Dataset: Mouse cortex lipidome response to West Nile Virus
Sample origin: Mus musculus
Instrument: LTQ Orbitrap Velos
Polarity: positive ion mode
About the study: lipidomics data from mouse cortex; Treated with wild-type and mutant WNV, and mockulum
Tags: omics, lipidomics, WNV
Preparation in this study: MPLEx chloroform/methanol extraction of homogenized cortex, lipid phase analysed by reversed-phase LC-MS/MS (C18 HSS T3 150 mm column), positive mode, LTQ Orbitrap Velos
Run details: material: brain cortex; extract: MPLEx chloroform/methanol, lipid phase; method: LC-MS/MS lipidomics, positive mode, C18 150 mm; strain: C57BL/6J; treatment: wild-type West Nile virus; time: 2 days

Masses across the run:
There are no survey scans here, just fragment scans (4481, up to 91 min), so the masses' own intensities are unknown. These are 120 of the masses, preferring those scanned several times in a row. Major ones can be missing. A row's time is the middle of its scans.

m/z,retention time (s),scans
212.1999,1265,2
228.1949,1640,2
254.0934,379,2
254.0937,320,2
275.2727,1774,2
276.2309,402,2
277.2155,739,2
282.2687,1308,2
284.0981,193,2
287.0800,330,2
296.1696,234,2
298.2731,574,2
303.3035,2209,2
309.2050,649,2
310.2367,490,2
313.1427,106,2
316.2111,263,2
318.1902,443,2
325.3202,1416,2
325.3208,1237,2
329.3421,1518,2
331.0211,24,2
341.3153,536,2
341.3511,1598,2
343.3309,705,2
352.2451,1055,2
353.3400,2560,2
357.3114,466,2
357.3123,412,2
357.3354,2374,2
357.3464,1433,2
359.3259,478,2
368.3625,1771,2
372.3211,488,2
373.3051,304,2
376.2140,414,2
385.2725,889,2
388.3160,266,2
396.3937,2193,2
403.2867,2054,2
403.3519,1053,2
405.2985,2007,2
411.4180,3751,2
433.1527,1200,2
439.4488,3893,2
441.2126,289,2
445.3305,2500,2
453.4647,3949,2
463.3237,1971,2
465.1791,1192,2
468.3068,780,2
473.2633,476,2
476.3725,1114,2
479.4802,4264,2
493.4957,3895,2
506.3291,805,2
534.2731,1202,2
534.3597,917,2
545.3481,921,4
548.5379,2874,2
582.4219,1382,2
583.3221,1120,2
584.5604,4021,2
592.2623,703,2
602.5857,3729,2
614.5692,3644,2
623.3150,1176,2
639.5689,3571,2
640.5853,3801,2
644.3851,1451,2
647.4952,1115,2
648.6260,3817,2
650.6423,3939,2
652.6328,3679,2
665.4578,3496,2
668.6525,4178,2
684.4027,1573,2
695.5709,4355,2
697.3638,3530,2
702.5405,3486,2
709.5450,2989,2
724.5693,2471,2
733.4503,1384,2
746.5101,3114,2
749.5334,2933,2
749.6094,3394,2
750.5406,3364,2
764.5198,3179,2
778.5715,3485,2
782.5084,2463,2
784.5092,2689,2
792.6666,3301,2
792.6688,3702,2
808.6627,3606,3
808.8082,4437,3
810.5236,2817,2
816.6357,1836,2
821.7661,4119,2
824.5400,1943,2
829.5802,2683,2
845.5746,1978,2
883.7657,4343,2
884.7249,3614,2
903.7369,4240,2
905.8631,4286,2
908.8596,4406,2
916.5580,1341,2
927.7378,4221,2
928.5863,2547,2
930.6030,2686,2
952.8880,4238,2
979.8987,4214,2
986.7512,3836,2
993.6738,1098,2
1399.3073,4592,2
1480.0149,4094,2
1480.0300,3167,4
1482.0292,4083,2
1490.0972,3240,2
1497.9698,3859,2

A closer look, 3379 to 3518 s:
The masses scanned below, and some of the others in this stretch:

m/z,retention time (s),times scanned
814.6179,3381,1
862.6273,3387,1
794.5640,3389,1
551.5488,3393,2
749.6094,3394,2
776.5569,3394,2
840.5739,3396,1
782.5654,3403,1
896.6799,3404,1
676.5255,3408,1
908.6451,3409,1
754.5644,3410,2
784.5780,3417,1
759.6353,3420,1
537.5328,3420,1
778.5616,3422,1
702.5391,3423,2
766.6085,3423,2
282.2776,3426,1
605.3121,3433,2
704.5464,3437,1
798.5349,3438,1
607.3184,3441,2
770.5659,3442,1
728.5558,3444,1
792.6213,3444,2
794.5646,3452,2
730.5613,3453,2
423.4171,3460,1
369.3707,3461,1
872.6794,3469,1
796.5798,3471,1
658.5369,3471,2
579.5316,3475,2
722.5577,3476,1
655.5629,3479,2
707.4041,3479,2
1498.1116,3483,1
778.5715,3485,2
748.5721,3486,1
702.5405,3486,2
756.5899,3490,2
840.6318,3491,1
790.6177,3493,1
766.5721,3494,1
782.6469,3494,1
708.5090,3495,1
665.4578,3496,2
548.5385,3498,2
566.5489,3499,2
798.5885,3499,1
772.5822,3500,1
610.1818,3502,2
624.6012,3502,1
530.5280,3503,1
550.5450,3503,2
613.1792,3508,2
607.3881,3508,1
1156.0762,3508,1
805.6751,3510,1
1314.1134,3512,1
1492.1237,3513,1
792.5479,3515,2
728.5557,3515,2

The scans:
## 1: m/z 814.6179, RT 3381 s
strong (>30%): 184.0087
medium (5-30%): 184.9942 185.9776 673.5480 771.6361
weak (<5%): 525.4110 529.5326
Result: Tentative composition C44H88NNaO8P+. The selected precursor is its M+2 isotope peak.

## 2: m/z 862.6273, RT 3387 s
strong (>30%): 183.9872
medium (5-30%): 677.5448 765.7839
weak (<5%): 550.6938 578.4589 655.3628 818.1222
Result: Tentative composition C50H89NO8P+. This scan alone may not settle the call.

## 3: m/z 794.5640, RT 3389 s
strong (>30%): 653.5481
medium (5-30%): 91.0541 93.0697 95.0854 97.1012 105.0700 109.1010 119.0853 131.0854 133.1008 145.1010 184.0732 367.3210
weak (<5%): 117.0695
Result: The ion is C45H81NO8P+.

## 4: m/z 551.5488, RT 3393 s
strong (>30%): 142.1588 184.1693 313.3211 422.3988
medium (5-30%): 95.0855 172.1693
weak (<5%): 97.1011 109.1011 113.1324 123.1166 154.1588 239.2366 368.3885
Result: Ion C35H71N2O2+, likely [M+H]+ of C35H70N2O2; structure open. Likely class: Fatty Acyls.
Peaks: 95.0855 C7H11+; 109.1011 C8H13+; 142.1588 C9H20N+; 172.1693 C10H22NO+; 184.1693 C11H22NO+; 313.3211 C19H41N2O+; 422.3988 C27H52NO2+ (loss of C8H19N)

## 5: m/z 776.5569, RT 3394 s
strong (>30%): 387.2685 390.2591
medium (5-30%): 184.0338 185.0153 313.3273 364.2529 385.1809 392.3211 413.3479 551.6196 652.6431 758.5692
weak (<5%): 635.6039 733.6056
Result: The ion is C45H79NO7P+. This scan alone may not settle the call.

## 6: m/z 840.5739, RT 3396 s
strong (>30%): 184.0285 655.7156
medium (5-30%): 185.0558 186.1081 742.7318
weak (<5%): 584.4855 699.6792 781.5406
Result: Tentative composition C46H83NO10P+. This scan alone may not settle the call.

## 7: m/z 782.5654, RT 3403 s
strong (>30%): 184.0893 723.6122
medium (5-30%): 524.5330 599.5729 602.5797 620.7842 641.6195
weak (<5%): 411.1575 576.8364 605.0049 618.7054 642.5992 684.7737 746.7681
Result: Tentative composition C44H81NO8P+. Much of the strong signal is not assigned to this ion.

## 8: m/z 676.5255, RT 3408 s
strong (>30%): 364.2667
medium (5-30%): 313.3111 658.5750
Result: The ion is C37H75NO7P+. This scan alone may not settle the call.

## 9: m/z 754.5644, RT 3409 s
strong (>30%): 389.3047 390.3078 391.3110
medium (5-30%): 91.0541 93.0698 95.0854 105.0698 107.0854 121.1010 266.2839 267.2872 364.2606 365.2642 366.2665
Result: Small ions: 121.1010 C9H13+, 107.0854 C8H11+, 105.0698 C8H9+, 95.0854 C7H11+, 93.0698 C7H9+, 91.0541 C7H7+. Formula: undetermined. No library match.

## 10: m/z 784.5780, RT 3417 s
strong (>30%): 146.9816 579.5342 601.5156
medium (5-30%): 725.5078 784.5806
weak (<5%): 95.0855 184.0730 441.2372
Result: Tentative composition C42H84NNaO8P+. Likely class: Glycerophospholipids.
Peaks: 146.9816 C2H5NaO4P+; 441.2372 C21H39NaO6P+; 725.5078 C39H75NaO8P+ (loss of C3H9N); 784.5806 C42H84NNaO8P+ precursor

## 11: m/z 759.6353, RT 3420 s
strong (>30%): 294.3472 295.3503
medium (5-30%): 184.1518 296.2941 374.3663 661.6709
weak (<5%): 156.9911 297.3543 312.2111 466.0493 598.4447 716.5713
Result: Tentative composition C43H88N2O6P+. This scan alone may not settle the call. Much of the strong signal is not assigned to this ion.

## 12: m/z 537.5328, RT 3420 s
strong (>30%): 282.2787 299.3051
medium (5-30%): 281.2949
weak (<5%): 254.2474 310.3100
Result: [M+H]+ of C34H68N2O2; a weak lead is N-[2-(hexadecanoylamino)ethyl]hexadecanamide, CCCCCCCCCCCCCCCC(=O)NCCNC(=O)CCCCCCCCCCCCCCC or something close to it.
Peaks: 254.2474 C16H32NO+; 281.2949 C18H37N2+; 282.2787 C18H36NO+; 299.3051 C18H39N2O+; 310.3100 C20H40NO+

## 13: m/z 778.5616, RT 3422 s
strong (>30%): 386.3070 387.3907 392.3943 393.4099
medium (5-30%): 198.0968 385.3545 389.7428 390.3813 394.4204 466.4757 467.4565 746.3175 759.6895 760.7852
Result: Tentative composition C45H79NO7P+. The selected precursor is its M+2 isotope peak.

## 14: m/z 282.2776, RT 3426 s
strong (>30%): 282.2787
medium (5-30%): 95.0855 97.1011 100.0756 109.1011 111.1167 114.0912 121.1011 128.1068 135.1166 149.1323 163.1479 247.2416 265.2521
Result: A weak lead: FA 18:1 amide, C18H35NO, [M+H]+.
Peaks: 95.0855 C7H11+ (loss of C11H25NO); 97.1011 C7H13+ (loss of C11H23NO); 100.0756 C5H10NO+ (loss of C13H26); 109.1011 C8H13+ (loss of C10H23NO); 111.1167 C8H15+ (loss of C10H21NO); 114.0912 C6H12NO+ (loss of C12H24); 121.1011 C9H13+; 128.1068 C7H14NO+ (loss of C11H22); 135.1166 C10H15+; 149.1323 C11H17+; 247.2416 C18H31+ (loss of H2O + NH3); 265.2521 C18H33O+ (loss of NH3); 282.2787 C18H36NO+ precursor

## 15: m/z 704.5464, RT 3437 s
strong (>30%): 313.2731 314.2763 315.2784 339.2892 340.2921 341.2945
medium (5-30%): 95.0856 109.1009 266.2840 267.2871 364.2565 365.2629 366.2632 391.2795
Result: Small ions: 109.1009 C8H13+, 95.0856 C7H11+. Formula: undetermined. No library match.

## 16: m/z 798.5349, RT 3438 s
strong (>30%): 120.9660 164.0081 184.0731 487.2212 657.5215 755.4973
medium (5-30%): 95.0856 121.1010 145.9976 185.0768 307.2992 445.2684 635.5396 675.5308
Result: The ion is C45H78NNaO7P+. Likely class: Glycerophospholipids.
Peaks: 95.0856 C7H11+; 121.1010 C9H13+; 145.9976 C2H6NNaO3P+; 164.0081 C2H8NNaO4P+; 307.2992 C21H39O+; 445.2684 C21H43NaO6P+; 487.2212 C25H37NaO6P+; 755.4973 C43H73NaO7P+ (loss of C2H5N)

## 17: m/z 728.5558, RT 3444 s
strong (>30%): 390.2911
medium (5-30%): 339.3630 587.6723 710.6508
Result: A weak lead: PE 36:1, C41H80NO8P, [M+H-H2O]+. This scan alone may not settle the call.
Peaks: 339.3630 C23H47O+

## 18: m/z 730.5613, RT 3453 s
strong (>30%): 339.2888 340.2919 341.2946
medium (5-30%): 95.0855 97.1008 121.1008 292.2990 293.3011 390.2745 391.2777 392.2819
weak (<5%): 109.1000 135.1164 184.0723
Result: Small ions: 121.1008 C9H13+, 97.1008 C7H13+, 95.0855 C7H11+. Formula: undetermined. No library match.

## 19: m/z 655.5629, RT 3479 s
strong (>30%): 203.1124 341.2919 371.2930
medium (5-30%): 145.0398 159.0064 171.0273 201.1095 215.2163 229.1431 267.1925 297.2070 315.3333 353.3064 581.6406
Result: The ion is C43H75O4+. This scan alone may not settle the call.

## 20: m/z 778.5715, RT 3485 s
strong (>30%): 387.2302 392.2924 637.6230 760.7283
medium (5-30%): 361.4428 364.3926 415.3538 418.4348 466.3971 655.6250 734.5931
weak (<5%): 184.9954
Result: Tentative composition C45H81NO7P+. Likely class: Glycerophospholipids.
Peaks: 364.3926 C25H50N+; 655.6250 C44H81NO2+•

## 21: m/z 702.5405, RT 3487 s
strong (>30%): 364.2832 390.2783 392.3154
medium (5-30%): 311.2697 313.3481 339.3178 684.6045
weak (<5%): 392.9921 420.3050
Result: Tentative composition C39H77NO7P+. This scan alone may not settle the call.
Peaks: 364.2832 C22H38NO3+; 392.3154 C24H42NO3+

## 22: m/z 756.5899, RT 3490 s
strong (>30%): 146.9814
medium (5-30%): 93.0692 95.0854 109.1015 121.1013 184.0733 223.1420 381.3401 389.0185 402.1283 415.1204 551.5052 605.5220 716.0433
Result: Tentative composition C43H83NO7P+. This scan alone may not settle the call. Much of the strong signal is not assigned to this ion.

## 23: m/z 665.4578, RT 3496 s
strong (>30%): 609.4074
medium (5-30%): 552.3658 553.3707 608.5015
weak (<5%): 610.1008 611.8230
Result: Tentatively Tris(2,4-di-tert-butylphenyl)phosphate, CC(C)(C)c1ccc(OP(=O)(Oc2ccc(C(C)(C)C)cc2C(C)(C)C)Oc2ccc(C(C)(C)C)cc2C(C)(C)C)c(C(C)(C)C)c1 (C42H63O4P, [M+H]+). The selected precursor is its M+2 isotope peak.

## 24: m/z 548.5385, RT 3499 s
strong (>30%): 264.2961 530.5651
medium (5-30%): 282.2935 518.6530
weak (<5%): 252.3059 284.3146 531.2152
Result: The ion is C36H70NO2+. This scan alone may not settle the call. Much of the strong signal is not assigned to this ion.

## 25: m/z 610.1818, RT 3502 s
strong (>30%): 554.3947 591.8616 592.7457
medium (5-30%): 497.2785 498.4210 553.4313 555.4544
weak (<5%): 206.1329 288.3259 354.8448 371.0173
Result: Likely siloxane background ion. This scan alone may not settle the call.

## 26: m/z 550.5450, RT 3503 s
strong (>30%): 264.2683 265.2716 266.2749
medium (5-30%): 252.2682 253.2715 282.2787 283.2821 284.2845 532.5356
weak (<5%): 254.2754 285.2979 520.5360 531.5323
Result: The ion is C36H70NO2+. The selected precursor is its M+2 isotope peak.

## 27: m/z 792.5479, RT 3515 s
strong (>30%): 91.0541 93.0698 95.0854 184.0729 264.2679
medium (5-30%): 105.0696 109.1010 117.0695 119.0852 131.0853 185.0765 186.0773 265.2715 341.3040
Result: The ion is C45H79NO8P+. Likely class: Glycerophospholipids. This scan alone may not settle the call.
Peaks: 91.0541 C7H7+; 93.0698 C7H9+; 95.0854 C7H11+; 105.0696 C8H9+; 109.1010 C8H13+; 117.0695 C9H9+; 119.0852 C9H11+; 131.0853 C10H11+; 184.0729 C5H15NO4P+; 264.2679 C18H34N+; 341.3040 C21H41O3+

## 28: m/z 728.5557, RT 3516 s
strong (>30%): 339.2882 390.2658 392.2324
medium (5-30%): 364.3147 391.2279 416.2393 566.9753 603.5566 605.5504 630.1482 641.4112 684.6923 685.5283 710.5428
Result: Tentative composition C41H79NO7P+. Likely class: Glycerophospholipids.
Peaks: 339.2882 C21H39O3+; 605.5504 C39H73O4+ (loss of C2H6NO3P)

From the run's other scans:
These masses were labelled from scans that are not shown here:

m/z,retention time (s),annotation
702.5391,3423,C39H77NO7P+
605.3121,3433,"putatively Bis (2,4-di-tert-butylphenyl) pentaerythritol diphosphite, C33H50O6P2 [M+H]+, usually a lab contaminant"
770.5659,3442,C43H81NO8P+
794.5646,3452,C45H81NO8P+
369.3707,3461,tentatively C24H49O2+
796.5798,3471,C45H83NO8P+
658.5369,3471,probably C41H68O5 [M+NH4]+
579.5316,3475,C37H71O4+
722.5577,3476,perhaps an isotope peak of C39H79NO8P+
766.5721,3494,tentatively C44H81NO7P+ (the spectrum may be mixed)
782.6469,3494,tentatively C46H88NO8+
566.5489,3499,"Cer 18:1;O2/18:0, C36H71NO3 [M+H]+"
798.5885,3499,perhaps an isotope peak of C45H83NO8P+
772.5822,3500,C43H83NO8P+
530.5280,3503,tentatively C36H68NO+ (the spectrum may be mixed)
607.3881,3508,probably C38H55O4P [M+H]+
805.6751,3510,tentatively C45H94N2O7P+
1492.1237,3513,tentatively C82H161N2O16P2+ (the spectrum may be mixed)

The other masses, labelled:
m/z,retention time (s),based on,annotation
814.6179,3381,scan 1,perhaps an isotope peak of C44H88NNaO8P+
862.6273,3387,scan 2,tentatively C50H89NO8P+
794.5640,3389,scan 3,probably C45H81NO8P+
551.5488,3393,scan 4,probably C35H70N2O2 [M+H]+
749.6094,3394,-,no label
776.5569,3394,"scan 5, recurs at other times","probably C45H79NO7P+ (perhaps background, or a peak's tail)"
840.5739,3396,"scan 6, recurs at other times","tentatively C46H83NO10P+ (perhaps background, or a peak's tail)"
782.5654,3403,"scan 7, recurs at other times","tentatively C44H81NO8P+ (the spectrum may be mixed) (perhaps background, or a peak's tail)"
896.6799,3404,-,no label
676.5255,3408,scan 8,probably C37H75NO7P+
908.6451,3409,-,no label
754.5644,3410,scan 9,no label
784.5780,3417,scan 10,tentatively C42H84NNaO8P+
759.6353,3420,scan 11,tentatively C43H88N2O6P+ (the spectrum may be mixed)
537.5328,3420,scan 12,"tentatively N-[2-(hexadecanoylamino)ethyl]hexadecanamide or an isomer, C34H68N2O2 [M+H]+, usually a lab contaminant"
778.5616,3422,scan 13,perhaps an isotope peak of C45H79NO7P+
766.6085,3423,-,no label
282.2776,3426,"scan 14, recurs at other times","tentatively FA 18:1 amide, C18H35NO [M+H]+, usually a lab contaminant (perhaps background, or a peak's tail)"
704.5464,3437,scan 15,no label
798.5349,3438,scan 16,C45H78NNaO7P+
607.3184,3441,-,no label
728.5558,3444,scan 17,"tentatively PE 36:1, C41H80NO8P [M+H-H2O]+"
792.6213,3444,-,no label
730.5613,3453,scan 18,no label
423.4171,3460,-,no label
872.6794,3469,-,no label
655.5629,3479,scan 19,probably C43H75O4+
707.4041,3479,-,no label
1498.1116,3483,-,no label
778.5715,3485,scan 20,tentatively C45H81NO7P+
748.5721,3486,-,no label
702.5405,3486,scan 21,tentatively C39H77NO7P+
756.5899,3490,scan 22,tentatively C43H83NO7P+ (the spectrum may be mixed)
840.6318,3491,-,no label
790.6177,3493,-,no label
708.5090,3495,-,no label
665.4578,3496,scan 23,perhaps an isotope peak of C42H64O4P+
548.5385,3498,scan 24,probably C36H70NO2+ (the spectrum may be mixed)
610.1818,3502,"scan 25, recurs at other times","probably a siloxane background ion (perhaps background, or a peak's tail)"
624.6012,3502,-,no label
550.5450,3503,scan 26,perhaps an isotope peak of C36H70NO2+
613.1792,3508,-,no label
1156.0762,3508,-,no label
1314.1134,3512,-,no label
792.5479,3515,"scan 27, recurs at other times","probably C45H79NO8P+ (perhaps background, or a peak's tail)"
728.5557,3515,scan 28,tentatively C41H79NO7P+